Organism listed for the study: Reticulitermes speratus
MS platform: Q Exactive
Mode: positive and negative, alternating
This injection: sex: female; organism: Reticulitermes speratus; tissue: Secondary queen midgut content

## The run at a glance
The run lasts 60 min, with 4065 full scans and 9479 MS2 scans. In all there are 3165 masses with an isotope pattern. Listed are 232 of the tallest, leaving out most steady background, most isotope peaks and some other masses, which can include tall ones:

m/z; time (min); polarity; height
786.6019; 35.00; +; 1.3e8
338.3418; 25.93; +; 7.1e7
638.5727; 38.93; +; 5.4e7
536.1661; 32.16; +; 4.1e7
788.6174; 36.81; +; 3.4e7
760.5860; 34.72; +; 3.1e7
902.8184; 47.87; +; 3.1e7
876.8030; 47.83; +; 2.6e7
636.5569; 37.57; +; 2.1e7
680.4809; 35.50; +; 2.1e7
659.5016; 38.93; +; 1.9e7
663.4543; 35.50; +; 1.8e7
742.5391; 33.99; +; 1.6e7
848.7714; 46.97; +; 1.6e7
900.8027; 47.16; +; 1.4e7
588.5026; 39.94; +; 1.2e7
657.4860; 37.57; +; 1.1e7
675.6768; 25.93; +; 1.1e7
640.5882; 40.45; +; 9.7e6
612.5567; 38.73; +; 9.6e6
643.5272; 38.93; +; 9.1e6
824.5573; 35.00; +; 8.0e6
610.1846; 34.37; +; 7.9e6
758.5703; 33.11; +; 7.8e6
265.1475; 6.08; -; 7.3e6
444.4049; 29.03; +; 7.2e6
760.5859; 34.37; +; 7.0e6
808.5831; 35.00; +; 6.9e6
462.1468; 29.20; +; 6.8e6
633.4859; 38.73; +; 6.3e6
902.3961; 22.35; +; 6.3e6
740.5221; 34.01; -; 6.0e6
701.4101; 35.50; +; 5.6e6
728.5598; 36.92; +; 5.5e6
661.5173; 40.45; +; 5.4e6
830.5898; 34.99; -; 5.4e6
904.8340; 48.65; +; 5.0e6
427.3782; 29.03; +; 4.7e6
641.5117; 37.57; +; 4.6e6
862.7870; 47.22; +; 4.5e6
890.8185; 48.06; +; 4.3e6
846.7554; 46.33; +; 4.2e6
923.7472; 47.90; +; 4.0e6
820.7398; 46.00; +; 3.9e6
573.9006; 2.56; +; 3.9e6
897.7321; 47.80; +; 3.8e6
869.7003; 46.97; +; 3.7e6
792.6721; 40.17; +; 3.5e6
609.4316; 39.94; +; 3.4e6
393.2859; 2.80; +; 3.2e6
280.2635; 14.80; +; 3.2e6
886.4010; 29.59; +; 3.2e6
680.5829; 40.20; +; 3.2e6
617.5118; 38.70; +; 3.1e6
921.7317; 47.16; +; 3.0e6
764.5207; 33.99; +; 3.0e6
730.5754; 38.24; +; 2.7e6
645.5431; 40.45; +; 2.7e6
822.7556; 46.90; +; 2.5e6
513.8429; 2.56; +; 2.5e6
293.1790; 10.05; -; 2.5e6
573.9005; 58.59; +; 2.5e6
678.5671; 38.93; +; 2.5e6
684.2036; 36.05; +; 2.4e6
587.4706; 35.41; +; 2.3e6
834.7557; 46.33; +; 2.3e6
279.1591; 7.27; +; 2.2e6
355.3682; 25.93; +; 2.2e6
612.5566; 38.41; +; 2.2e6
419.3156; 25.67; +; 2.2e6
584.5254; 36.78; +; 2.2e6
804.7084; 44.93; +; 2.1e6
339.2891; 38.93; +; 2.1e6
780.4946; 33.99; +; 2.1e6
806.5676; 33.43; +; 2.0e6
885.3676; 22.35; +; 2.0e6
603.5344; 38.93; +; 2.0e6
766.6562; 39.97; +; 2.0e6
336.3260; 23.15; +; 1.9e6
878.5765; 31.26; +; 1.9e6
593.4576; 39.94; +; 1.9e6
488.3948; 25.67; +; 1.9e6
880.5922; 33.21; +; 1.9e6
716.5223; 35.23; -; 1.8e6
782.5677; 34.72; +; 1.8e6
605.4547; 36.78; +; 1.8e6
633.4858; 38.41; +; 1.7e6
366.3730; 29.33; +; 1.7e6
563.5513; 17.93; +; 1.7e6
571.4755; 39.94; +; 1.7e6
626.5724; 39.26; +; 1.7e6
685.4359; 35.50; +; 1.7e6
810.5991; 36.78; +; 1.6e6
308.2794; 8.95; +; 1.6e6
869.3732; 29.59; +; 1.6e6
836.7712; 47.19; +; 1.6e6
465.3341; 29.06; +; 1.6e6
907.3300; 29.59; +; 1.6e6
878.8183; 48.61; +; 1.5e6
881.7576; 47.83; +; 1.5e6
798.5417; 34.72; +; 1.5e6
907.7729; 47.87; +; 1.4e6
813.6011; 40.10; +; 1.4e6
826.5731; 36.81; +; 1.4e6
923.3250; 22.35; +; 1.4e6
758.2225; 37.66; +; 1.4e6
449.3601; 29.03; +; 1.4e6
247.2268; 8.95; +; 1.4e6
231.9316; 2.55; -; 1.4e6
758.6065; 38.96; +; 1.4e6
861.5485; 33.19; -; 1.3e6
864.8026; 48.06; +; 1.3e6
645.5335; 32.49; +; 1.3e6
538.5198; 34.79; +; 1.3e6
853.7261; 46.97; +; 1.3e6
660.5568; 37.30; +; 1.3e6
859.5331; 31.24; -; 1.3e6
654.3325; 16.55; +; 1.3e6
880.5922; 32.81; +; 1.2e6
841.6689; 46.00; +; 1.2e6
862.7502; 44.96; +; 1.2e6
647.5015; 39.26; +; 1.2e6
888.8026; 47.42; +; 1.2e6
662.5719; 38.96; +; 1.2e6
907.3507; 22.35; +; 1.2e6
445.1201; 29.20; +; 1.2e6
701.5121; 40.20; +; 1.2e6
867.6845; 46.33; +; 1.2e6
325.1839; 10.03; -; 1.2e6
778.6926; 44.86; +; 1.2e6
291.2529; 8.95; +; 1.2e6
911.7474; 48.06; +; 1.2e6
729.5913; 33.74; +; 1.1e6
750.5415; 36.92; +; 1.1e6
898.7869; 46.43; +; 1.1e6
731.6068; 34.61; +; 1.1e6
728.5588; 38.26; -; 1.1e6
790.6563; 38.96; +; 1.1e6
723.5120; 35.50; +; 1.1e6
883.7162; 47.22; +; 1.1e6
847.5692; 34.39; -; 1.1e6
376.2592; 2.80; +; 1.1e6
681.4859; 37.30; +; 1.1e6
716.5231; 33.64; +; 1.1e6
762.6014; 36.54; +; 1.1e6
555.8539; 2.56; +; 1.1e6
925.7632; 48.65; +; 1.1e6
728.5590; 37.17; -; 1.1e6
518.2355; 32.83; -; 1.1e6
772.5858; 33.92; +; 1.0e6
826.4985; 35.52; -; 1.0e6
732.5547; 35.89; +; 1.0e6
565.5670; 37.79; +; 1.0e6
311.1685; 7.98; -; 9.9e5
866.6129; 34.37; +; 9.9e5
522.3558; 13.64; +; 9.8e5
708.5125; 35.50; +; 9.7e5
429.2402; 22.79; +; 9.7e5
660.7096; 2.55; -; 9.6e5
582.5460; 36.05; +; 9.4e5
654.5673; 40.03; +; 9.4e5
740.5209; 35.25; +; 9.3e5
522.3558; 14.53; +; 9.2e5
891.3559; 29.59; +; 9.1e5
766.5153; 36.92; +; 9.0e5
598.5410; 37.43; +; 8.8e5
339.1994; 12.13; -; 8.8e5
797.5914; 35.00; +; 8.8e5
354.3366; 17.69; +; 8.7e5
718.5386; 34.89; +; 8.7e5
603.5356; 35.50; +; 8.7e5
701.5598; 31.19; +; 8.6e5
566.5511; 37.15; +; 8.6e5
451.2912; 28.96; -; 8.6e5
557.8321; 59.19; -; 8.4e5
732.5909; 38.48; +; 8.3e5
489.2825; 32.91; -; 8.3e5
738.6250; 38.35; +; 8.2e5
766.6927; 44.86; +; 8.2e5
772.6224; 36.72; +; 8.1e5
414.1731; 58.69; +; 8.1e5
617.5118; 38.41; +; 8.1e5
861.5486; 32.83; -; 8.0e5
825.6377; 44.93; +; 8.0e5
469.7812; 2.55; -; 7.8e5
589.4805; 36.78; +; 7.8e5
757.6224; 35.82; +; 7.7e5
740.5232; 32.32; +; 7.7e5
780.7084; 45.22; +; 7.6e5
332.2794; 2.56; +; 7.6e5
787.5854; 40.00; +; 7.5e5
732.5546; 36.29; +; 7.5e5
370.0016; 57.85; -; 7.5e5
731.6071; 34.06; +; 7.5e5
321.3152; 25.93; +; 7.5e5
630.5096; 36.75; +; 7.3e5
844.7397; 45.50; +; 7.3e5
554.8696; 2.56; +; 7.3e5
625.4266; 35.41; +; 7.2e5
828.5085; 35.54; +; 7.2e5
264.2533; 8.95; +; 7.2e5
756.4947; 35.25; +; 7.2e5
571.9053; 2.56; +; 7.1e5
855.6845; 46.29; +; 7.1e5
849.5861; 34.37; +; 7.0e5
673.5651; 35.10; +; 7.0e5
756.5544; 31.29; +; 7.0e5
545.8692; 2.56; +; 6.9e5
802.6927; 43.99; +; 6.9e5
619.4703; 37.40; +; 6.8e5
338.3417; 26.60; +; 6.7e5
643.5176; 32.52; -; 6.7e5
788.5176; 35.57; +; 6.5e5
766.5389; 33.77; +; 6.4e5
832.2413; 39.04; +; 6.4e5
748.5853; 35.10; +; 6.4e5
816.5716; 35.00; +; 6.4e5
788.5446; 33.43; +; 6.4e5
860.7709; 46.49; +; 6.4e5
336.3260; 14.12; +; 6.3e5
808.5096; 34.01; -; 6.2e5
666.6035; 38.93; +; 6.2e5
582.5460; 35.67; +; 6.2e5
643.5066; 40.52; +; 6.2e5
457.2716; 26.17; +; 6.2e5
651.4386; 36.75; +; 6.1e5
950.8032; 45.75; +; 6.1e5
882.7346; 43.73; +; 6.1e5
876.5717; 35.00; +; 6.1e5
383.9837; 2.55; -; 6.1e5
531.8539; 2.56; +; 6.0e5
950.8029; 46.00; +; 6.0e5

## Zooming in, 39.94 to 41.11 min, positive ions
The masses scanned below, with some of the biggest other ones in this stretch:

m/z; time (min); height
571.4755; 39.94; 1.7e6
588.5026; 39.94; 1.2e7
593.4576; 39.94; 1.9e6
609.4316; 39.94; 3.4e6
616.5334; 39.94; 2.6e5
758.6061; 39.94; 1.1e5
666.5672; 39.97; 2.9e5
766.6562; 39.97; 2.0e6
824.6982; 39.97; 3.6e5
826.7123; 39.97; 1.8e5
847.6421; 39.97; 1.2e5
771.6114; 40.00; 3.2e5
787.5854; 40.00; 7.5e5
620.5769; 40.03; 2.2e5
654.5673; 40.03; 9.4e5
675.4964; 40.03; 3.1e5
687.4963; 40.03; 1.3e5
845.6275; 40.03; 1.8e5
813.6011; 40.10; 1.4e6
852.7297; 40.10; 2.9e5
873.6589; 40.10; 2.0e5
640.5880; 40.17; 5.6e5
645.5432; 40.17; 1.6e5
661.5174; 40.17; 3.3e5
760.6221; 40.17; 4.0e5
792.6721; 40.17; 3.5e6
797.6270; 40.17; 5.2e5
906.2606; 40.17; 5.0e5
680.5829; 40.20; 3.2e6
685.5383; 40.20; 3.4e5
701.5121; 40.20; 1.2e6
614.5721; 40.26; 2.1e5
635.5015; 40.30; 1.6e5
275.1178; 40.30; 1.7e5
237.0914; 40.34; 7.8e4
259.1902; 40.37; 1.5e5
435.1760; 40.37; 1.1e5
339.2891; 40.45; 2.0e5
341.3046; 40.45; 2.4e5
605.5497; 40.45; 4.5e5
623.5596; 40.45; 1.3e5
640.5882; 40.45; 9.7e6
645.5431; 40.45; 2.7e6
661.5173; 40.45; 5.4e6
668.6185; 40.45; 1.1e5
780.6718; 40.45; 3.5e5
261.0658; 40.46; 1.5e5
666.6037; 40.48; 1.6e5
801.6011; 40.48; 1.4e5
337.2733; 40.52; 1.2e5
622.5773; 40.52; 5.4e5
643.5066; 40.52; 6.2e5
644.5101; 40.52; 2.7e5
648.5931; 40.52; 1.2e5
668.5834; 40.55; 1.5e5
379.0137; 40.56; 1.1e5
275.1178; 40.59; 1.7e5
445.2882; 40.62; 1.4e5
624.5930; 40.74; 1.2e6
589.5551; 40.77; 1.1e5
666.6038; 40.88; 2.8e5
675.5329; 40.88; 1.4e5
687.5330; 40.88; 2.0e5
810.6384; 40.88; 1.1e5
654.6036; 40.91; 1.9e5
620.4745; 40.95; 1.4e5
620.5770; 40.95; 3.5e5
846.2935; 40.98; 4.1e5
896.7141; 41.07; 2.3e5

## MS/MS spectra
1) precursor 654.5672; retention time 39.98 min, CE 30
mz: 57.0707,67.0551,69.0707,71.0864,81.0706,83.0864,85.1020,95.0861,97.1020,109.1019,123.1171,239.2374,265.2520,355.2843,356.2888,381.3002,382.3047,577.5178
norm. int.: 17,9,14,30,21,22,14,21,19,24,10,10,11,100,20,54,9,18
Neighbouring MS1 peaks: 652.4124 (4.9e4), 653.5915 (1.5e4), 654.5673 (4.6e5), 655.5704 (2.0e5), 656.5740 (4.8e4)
Likely formula C39H72O6 ([M+NH4]+, ion C39H76NO6+). Class: Glycerolipids.
Peak formulas, by exact mass: m/z 57.0707 C4H9+; m/z 67.0551 C5H7+; m/z 69.0707 C5H9+; m/z 71.0864 C5H11+; m/z 81.0706 C6H9+; m/z 83.0864 C6H11+; m/z 85.1020 C6H13+; m/z 95.0861 C7H11+; m/z 97.1020 C7H13+; m/z 109.1019 C8H13+; m/z 123.1171 C9H15+; m/z 239.2374 C16H31O+; m/z 355.2843 C21H39O4+; m/z 381.3002 C23H41O4+

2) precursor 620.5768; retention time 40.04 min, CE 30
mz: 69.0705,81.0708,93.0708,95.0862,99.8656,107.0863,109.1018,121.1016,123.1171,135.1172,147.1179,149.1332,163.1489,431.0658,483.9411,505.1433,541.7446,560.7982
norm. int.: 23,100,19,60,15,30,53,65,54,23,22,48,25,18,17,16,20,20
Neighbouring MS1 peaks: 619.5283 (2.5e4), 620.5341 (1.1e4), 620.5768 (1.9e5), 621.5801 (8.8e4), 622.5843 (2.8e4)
Best ion formula, uncertain: C43H74NO+. This scan alone may not settle the call.
Peak formulas, by exact mass: m/z 69.0705 C5H9+; m/z 81.0708 C6H9+; m/z 93.0708 C7H9+; m/z 95.0862 C7H11+; m/z 107.0863 C8H11+; m/z 109.1018 C8H13+; m/z 121.1016 C9H13+; m/z 123.1171 C9H15+; m/z 135.1172 C10H15+; m/z 147.1179 C11H15+; m/z 149.1332 C11H17+; m/z 163.1489 C12H19+

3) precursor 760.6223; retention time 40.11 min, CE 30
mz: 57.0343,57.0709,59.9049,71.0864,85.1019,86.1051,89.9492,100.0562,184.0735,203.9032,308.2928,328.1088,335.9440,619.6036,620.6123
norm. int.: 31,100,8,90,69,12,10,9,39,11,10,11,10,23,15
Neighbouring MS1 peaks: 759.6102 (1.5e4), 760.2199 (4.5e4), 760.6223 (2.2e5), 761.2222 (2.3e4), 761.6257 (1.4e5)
Ion formula C43H87NO7P+; adduct and structure open. Class: Glycerophospholipids.
Peak formulas, by exact mass: m/z 57.0343 C3H5O+; m/z 57.0709 C4H9+; m/z 71.0864 C5H11+; m/z 85.1019 C6H13+; m/z 184.0735 C5H15NO4P+; m/z 619.6036 C41H79O3+

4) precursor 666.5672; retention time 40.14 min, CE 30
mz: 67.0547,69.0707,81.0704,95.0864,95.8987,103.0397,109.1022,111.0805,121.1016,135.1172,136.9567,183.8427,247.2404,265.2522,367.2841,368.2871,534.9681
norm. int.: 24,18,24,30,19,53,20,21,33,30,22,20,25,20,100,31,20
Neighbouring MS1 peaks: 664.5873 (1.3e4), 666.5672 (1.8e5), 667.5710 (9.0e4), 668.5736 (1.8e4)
Ion formula C40H76NO6+; adduct and structure open.

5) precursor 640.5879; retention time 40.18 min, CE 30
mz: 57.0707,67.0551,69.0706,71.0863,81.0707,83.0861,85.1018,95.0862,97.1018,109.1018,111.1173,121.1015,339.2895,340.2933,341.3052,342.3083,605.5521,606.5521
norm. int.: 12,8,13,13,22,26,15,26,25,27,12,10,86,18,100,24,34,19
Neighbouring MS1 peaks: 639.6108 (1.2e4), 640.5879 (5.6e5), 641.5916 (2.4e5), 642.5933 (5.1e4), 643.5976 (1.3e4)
Level 3: DG 18:0_18:1 | C39H74O5 | [M+NH4]+. Double-bond positions are not determined.
Peak formulas, by exact mass: m/z 57.0707 C4H9+; m/z 67.0551 C5H7+; m/z 69.0706 C5H9+; m/z 71.0863 C5H11+; m/z 81.0707 C6H9+; m/z 83.0861 C6H11+; m/z 85.1018 C6H13+; m/z 95.0862 C7H11+; m/z 97.1018 C7H13+; m/z 109.1018 C8H13+; m/z 111.1173 C8H15+; m/z 121.1015 C9H13+; m/z 339.2895 C21H39O3+; m/z 341.3052 C21H41O3+; m/z 605.5521 C39H73O4+ (H2O + NH3 lost)

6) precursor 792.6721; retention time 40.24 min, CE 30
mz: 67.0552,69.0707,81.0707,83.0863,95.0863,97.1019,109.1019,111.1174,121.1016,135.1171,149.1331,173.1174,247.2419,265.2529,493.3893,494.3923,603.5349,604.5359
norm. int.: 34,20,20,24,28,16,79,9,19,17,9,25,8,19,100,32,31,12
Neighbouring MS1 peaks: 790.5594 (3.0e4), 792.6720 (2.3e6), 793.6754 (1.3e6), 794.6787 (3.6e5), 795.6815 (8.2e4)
Best ion formula, uncertain: C48H90NO7+.
Peak formulas, by exact mass: m/z 67.0552 C5H7+; m/z 69.0707 C5H9+; m/z 81.0707 C6H9+; m/z 83.0863 C6H11+; m/z 95.0863 C7H11+; m/z 97.1019 C7H13+; m/z 109.1019 C8H13+; m/z 111.1174 C8H15+; m/z 121.1016 C9H13+; m/z 135.1171 C10H15+; m/z 149.1331 C11H17+; m/z 173.1174 C9H17O3+; m/z 247.2419 C18H31+; m/z 265.2529 C18H33O+; m/z 493.3893 C30H53O5+; m/z 603.5349 C39H71O4+

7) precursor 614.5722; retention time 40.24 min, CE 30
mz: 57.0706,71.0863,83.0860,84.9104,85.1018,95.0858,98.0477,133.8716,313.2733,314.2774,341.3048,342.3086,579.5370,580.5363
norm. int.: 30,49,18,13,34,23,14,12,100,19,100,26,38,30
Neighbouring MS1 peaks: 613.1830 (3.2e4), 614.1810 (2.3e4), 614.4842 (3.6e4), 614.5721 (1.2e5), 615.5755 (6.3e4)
DG 16:0_18:0, C37H72O5, [M+NH4]+; diacylglycerol by its class-specific fragments. Branching and the place of the chain on the backbone are not determined.
Peak formulas, by exact mass: m/z 57.0706 C4H9+; m/z 71.0863 C5H11+; m/z 83.0860 C6H11+; m/z 85.1018 C6H13+; m/z 95.0858 C7H11+; m/z 579.5370 C37H71O4+ (H2O + NH3 lost)

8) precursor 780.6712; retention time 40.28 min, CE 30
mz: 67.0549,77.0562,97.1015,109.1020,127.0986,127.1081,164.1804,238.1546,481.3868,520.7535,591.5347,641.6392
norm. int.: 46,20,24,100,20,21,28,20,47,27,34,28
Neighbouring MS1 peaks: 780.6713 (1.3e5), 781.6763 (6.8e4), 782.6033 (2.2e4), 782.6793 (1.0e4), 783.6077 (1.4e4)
Ion formula C47H90NO7+; adduct and structure open. Class: Glycerolipids. This scan alone may not settle the call.
Peak formulas, by exact mass: m/z 67.0549 C5H7+; m/z 97.1015 C7H13+; m/z 109.1020 C8H13+; m/z 591.5347 C38H71O4+

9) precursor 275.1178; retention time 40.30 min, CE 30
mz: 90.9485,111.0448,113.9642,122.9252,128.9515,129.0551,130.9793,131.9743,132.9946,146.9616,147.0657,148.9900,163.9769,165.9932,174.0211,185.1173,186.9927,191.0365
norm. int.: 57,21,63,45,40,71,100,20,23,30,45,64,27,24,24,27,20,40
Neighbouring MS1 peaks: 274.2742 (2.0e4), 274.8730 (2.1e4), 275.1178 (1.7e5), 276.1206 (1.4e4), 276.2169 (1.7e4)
Probably not a sample metabolite as such: iron adduct ion, FeC11H25NO3+.

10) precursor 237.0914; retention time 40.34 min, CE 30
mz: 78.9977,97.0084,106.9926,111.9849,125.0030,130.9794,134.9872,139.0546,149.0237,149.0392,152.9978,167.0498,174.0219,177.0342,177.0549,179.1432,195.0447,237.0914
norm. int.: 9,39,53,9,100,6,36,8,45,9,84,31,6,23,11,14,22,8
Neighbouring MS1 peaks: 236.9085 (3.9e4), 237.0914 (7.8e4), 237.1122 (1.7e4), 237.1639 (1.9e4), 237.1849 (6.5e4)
Unknown. The spectrum may be mixed.

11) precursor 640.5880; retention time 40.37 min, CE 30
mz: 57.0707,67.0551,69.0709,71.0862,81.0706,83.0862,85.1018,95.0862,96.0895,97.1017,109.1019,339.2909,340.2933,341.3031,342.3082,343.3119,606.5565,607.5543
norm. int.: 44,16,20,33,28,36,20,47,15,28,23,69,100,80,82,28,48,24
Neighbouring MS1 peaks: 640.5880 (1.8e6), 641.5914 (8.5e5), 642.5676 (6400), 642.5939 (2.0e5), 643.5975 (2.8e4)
Ion formula C39H78NO5+; adduct and structure open. Class: Glycerolipids.
Peak formulas, by exact mass: m/z 57.0707 C4H9+; m/z 67.0551 C5H7+; m/z 69.0709 C5H9+; m/z 71.0862 C5H11+; m/z 81.0706 C6H9+; m/z 83.0862 C6H11+; m/z 85.1018 C6H13+; m/z 95.0862 C7H11+; m/z 97.1017 C7H13+; m/z 109.1019 C8H13+; m/z 339.2909 C21H39O3+

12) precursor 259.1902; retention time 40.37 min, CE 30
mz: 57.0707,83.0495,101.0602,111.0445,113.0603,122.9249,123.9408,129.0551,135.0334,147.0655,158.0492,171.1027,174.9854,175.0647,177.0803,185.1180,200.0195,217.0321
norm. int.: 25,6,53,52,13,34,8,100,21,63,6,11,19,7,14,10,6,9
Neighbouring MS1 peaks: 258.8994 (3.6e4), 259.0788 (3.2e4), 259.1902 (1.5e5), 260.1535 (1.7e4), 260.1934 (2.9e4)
[M+H]+ of C14H26O4; best candidate, uncertain: dibutyladipate, CCCCOC(=O)CCCCC(=O)OCCCC. Class: Fatty Acyls.
Candidates for C14H26O4 [M+H]+, with the chance of each: dibutyladipate, CCCCOC(=O)CCCCC(=O)OCCCC, p=54%; Diisobutyl adipate, CC(C)COC(=O)CCCCC(=O)OCC(C)C, p=19%; not listed, p=27%
Peak formulas, by exact mass: m/z 57.0707 C4H9+; m/z 83.0495 C5H7O+; m/z 101.0602 C5H9O2+; m/z 111.0445 C6H7O2+; m/z 113.0603 C6H9O2+; m/z 129.0551 C6H9O3+; m/z 147.0655 C6H11O4+; m/z 171.1027 C9H15O3+ (C5H12O lost); m/z 185.1180 C10H17O3+ (C4H10O lost)

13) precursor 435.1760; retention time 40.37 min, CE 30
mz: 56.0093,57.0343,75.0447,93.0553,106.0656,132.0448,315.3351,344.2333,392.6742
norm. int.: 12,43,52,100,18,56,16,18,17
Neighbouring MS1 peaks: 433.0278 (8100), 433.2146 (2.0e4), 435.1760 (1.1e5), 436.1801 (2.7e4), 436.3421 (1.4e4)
Best ion formula, uncertain: C21H27N2O8+.
Candidates for C21H26N2O8 [M+H]+, with the chance of each: O=C(Nc1ccc(Cc2ccc(NC(=O)OCC(O)CO)cc2)cc1)OCC(O)CO (in silico), p=18%; not listed, p=82%
Peak formulas, by exact mass: m/z 57.0343 C3H5O+; m/z 75.0447 C3H7O2+; m/z 93.0553 C3H9O3+; m/z 106.0656 C7H8N+; m/z 132.0448 C8H6NO+

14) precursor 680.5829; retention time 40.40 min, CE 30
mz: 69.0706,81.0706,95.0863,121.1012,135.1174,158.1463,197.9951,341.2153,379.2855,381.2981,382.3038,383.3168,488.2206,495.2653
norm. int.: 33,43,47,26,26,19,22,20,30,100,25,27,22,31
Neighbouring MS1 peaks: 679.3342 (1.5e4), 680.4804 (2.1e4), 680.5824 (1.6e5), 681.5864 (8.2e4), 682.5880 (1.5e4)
Best ion formula, uncertain: C41H78NO6+.

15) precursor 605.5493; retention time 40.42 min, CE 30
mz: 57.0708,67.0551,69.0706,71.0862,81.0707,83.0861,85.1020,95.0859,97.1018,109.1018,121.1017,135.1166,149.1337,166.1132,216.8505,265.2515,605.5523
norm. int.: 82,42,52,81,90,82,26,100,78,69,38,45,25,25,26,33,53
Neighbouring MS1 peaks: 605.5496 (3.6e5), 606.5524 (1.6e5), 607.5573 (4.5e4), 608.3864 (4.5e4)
Elutes with scan 11, and together they fit one molecule, C39H74O5, as [M+NH4]+ there and [M+H-H2O]+ here. That would make the ion C39H73O4+.
Peak formulas, by exact mass: m/z 57.0708 C4H9+; m/z 67.0551 C5H7+; m/z 69.0706 C5H9+; m/z 71.0862 C5H11+; m/z 81.0707 C6H9+; m/z 83.0861 C6H11+; m/z 85.1020 C6H13+; m/z 95.0859 C7H11+; m/z 97.1018 C7H13+; m/z 109.1018 C8H13+; m/z 121.1017 C9H13+; m/z 135.1166 C10H15+; m/z 149.1337 C11H17+; m/z 605.5523 precursor

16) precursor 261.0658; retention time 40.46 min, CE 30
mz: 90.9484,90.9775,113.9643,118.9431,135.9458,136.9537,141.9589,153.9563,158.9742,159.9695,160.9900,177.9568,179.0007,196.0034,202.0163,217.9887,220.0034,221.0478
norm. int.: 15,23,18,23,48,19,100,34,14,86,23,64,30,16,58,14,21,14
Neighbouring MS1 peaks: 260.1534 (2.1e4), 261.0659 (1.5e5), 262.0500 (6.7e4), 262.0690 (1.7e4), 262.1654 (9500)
Probably not a sample metabolite as such: iron adduct ion, FeC9H19NO4+.

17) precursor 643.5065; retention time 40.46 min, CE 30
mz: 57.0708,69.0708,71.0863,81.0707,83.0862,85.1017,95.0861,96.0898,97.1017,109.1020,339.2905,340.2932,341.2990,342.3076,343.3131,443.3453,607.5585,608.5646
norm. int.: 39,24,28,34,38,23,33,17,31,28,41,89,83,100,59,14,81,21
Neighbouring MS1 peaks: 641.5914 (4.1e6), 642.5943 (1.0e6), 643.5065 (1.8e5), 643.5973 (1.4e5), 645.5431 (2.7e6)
Best ion formula, uncertain: C39H72KO4+. This ion alone may not settle the call. Some main peaks are unassigned, so the spectrum may be mixed.

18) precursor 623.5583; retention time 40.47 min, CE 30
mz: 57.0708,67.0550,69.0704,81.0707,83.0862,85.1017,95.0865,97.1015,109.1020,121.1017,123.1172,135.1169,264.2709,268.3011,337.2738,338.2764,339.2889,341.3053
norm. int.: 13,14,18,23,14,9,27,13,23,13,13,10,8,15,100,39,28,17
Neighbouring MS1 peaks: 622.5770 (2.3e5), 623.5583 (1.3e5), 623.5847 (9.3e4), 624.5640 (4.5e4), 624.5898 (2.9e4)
Comes out with scan 15, and together they fit one molecule, C39H74O5, as [M+H-H2O]+ there and [M+H]+ here. Going by this scan only: No confident match or formula.

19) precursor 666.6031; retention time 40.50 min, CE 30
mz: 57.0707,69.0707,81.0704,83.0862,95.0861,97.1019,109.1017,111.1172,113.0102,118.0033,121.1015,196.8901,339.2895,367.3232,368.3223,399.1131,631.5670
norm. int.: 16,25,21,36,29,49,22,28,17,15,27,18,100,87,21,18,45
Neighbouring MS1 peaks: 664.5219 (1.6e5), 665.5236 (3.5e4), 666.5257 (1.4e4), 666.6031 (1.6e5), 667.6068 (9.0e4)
Level 3: DG 18:1_20:1 | C41H76O5 | [M+NH4]+.
Peak formulas, by exact mass: m/z 57.0707 C4H9+; m/z 69.0707 C5H9+; m/z 81.0704 C6H9+; m/z 83.0862 C6H11+; m/z 95.0861 C7H11+; m/z 97.1019 C7H13+; m/z 109.1017 C8H13+; m/z 111.1172 C8H15+; m/z 113.0102 C4H3NO3+•; m/z 121.1015 C9H13+; m/z 339.2895 C21H39O3+; m/z 631.5670 C41H75O4+ (H2O + NH3 lost)

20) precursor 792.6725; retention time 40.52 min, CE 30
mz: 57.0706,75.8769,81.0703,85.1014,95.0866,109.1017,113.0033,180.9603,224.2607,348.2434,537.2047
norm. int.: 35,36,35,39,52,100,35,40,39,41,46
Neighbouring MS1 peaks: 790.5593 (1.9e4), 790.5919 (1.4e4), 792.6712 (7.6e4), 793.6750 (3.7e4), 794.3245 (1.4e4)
Best ion formula, uncertain: C48H90NO7+.
Peak formulas, by exact mass: m/z 57.0706 C4H9+; m/z 81.0703 C6H9+; m/z 85.1014 C6H13+; m/z 95.0866 C7H11+; m/z 109.1017 C8H13+

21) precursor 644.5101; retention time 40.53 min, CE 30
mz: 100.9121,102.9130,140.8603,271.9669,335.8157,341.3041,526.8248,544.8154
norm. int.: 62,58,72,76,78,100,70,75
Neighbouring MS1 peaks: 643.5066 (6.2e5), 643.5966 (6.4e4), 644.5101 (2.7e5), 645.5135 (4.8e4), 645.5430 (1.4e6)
Reads as inorganic or metal-containing ion.

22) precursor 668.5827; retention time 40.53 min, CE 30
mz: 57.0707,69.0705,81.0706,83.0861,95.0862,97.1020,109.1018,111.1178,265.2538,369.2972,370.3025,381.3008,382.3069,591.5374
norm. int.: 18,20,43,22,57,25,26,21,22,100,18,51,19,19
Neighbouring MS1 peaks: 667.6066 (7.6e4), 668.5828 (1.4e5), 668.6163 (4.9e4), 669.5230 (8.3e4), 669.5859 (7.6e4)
No confident match or formula.

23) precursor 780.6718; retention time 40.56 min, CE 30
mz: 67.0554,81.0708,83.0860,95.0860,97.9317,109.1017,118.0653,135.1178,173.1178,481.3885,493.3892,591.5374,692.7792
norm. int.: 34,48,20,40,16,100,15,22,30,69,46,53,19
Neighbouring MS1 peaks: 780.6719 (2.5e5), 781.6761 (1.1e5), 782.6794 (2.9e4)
Best ion formula, uncertain: C47H90NO7+.
Peak formulas, by exact mass: m/z 67.0554 C5H7+; m/z 81.0708 C6H9+; m/z 83.0860 C6H11+; m/z 95.0860 C7H11+; m/z 109.1017 C8H13+; m/z 135.1178 C10H15+; m/z 173.1178 C9H17O3+; m/z 493.3892 C30H53O5+; m/z 591.5374 C38H71O4+

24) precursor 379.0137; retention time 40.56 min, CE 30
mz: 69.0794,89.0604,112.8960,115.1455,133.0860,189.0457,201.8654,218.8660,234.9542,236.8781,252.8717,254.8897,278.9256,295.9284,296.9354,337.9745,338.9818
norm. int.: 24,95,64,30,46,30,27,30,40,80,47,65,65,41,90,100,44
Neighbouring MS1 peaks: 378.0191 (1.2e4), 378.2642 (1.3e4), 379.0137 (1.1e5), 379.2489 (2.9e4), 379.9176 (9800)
Reads as inorganic or metal-containing ion.

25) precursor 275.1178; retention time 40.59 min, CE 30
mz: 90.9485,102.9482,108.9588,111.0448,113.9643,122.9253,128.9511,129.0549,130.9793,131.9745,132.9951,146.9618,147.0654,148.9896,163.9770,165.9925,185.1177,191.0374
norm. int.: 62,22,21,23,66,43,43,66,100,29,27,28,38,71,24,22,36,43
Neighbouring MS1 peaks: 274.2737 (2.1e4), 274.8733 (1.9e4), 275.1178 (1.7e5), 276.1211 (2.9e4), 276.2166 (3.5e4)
Probably not a sample metabolite as such: iron adduct ion, FeC11H25NO3+.

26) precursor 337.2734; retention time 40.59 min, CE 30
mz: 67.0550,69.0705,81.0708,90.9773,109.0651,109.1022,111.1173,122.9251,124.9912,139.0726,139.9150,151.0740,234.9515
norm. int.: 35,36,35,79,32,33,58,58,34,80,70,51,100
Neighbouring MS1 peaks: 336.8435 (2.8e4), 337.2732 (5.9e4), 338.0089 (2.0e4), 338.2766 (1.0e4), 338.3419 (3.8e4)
Ion formula C21H37O3+; adduct and structure open. May be an in-source fragment. Some main peaks are unassigned, so the spectrum may be mixed. The spectrum may be mixed.

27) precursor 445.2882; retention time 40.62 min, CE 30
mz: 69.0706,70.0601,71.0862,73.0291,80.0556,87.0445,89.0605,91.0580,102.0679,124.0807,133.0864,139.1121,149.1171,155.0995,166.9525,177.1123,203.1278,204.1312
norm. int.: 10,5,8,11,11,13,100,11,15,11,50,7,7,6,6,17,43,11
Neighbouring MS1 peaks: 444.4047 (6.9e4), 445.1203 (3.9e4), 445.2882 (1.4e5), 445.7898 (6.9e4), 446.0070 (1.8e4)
Unassigned. The spectrum may be mixed.

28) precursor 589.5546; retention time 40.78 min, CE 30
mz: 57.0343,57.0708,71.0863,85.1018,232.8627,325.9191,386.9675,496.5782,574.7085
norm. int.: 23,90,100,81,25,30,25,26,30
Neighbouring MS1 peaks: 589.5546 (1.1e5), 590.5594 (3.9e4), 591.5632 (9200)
Ion formula C39H73O3+; adduct and structure open.
Candidates for C39H72O3 [M+H]+, with the chance of each: CCCCCCCCCCCCCCCCOCC(CO)OCCCCCCCCC1CCC2C(C1)C1C3CCC3C21, p=10%; not listed, p=90%
Peak formulas, by exact mass: m/z 57.0343 C3H5O+; m/z 57.0708 C4H9+; m/z 71.0863 C5H11+; m/z 85.1018 C6H13+

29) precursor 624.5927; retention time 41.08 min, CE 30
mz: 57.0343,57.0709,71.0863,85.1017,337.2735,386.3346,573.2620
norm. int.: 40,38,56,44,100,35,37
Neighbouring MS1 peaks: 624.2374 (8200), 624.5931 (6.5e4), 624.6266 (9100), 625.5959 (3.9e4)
Best ion formula, uncertain: C39H78NO4+.
Peak formulas, by exact mass: m/z 57.0343 C3H5O+; m/z 57.0709 C4H9+; m/z 71.0863 C5H11+; m/z 85.1017 C6H13+

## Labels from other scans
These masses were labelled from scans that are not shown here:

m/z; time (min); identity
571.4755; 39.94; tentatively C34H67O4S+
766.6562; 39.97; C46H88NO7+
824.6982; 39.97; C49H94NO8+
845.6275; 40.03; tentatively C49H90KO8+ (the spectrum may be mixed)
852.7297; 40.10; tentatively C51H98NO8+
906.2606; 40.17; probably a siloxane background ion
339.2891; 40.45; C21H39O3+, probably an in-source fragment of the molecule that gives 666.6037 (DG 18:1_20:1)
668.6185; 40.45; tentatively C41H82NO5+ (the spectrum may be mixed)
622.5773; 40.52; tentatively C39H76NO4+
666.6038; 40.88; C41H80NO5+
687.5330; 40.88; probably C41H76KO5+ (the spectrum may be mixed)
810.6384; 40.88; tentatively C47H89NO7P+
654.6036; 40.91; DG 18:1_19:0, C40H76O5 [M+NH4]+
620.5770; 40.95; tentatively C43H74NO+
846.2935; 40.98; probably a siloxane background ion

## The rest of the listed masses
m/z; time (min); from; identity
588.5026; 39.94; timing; probably [M+NH4]+ of the molecule that gives 571.4755 (tentatively C34H66O4S)
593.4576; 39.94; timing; probably [M+Na]+ of the molecule that gives 571.4755 (tentatively C34H66O4S)
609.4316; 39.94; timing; probably [M+K]+ of the molecule that gives 571.4755 (tentatively C34H66O4S)
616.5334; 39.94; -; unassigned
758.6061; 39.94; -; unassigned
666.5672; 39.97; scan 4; probably C40H76NO6+
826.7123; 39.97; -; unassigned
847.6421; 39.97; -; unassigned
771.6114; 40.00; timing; probably [M+Na]+ of the molecule that gives 766.6562 (C46H84O7)
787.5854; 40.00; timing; probably [M+K]+ of the molecule that gives 766.6562 (C46H84O7)
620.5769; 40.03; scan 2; tentatively C43H74NO+
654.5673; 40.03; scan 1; probably C39H72O6 [M+NH4]+
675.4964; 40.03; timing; probably [M+K]+ of the molecule that gives 654.5673 (C39H72O6)
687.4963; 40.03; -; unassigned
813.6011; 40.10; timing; probably [M+K]+ of the molecule that gives 792.6721 (tentatively C48H86O7)
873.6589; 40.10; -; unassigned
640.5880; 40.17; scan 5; DG 18:0_18:1, C39H74O5 [M+NH4]+
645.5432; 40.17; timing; probably [M+Na]+ of the molecule that gives 640.5880 (DG 18:0_18:1)
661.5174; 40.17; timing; probably [M+K]+ of the molecule that gives 640.5880 (DG 18:0_18:1)
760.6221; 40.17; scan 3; C43H87NO7P+
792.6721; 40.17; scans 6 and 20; tentatively C48H90NO7+, which with 797.6270 and 813.6011 fits [M+NH4]+ of C48H86O7
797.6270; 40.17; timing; probably [M+Na]+ of the molecule that gives 792.6721 (tentatively C48H86O7)
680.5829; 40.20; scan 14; tentatively C41H78NO6+, which with 685.5383 and 701.5121 fits [M+NH4]+ of C41H74O6
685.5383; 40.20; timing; probably [M+Na]+ of the molecule that gives 680.5829 (tentatively C41H74O6)
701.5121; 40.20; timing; probably [M+K]+ of the molecule that gives 680.5829 (tentatively C41H74O6)
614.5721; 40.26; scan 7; DG 16:0_18:0, C37H72O5 [M+NH4]+
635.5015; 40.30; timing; probably [M+K]+ of the molecule that gives 614.5721 (DG 16:0_18:0)
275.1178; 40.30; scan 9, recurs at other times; probably an iron adduct ion (perhaps background, or a peak's tail)
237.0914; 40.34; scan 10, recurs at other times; unassigned (perhaps background, or a peak's tail)
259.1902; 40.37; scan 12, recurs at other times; tentatively dibutyladipate, C14H26O4 [M+H]+, usually a lab contaminant (perhaps background, or a peak's tail)
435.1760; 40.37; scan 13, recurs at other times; tentatively C21H27N2O8+ (perhaps background, or a peak's tail)
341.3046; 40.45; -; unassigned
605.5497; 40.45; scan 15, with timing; probably [M+H-H2O]+ of the molecule that gives 640.5882 (C39H74O5)
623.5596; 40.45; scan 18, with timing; probably [M+H]+ of the molecule that gives 640.5882 (C39H74O5)
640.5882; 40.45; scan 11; C39H78NO5+, which with 623.5596, 645.5431, 661.5173 and 605.5497 fits [M+NH4]+ of C39H74O5
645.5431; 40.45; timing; probably [M+Na]+ of the molecule that gives 640.5882 (C39H74O5)
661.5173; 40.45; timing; probably [M+K]+ of the molecule that gives 640.5882 (C39H74O5)
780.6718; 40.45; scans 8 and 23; probably C47H90NO7+
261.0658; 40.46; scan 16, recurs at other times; probably an iron adduct ion (perhaps background, or a peak's tail)
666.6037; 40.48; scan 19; DG 18:1_20:1, C41H76O5 [M+NH4]+
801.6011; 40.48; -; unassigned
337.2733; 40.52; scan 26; probably C21H37O3+ (the spectrum may be mixed)
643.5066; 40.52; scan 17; tentatively C39H72KO4+ (the spectrum may be mixed)
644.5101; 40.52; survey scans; probably an isotope peak of 643.5066
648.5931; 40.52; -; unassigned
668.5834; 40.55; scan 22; unassigned
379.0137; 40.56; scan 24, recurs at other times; probably an inorganic or metal-containing ion (perhaps background, or a peak's tail)
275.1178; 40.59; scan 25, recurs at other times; probably an iron adduct ion (perhaps background, or a peak's tail)
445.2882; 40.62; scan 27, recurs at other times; unassigned (perhaps background, or a peak's tail)
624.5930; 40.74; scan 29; tentatively C39H78NO4+
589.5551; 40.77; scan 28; C39H73O3+
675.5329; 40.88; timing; probably [M+K]+ of the molecule that gives 654.6036 (DG 18:1_19:0)
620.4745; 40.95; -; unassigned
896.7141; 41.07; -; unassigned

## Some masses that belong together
- At 39.94 min, 4 masses probably come from one molecule, C34H66O4S: 571.4755 [M+H]+, 593.4576 [M+Na]+, 588.5026 [M+NH4]+ and 609.4316 [M+K]+.
- At 39.97 min, 3 masses probably come from one molecule, C46H84O7: 766.6562 [M+NH4]+, 771.6114 [M+Na]+ and 787.5854 [M+K]+.
- At 40.03 min, 2 masses probably come from one molecule, C39H72O6: 654.5673 [M+NH4]+ and 675.4964 [M+K]+.
- At 40.17 min, 3 masses probably come from one molecule, DG 18:0_18:1 (C39H74O5): 640.5880 [M+NH4]+, 645.5432 [M+Na]+ and 661.5174 [M+K]+.
- At 40.17 min, 3 masses probably come from one molecule, C48H86O7: 792.6721 [M+NH4]+, 797.6270 [M+Na]+ and 813.6011 [M+K]+.
- At 40.20 min, 3 masses probably come from one molecule, C41H74O6: 680.5829 [M+NH4]+, 685.5383 [M+Na]+ and 701.5121 [M+K]+.
- At 40.26 min, 2 masses probably come from one molecule, DG 16:0_18:0 (C37H72O5): 614.5721 [M+NH4]+ and 635.5015 [M+K]+.
- At 40.45 min, 5 masses probably come from one molecule, C39H74O5: 640.5882 [M+NH4]+, 623.5596 [M+H]+, 645.5431 [M+Na]+, 661.5173 [M+K]+ and 605.5497 [M+H-H2O]+.
- At 40.48 min, 2 masses probably come from one molecule, DG 18:1_20:1 (C41H76O5): 666.6037 [M+NH4]+ and 339.2891 fragment.
- At 40.91 min, 2 masses probably come from one molecule, DG 18:1_19:0 (C40H76O5): 654.6036 [M+NH4]+ and 675.5329 [M+K]+.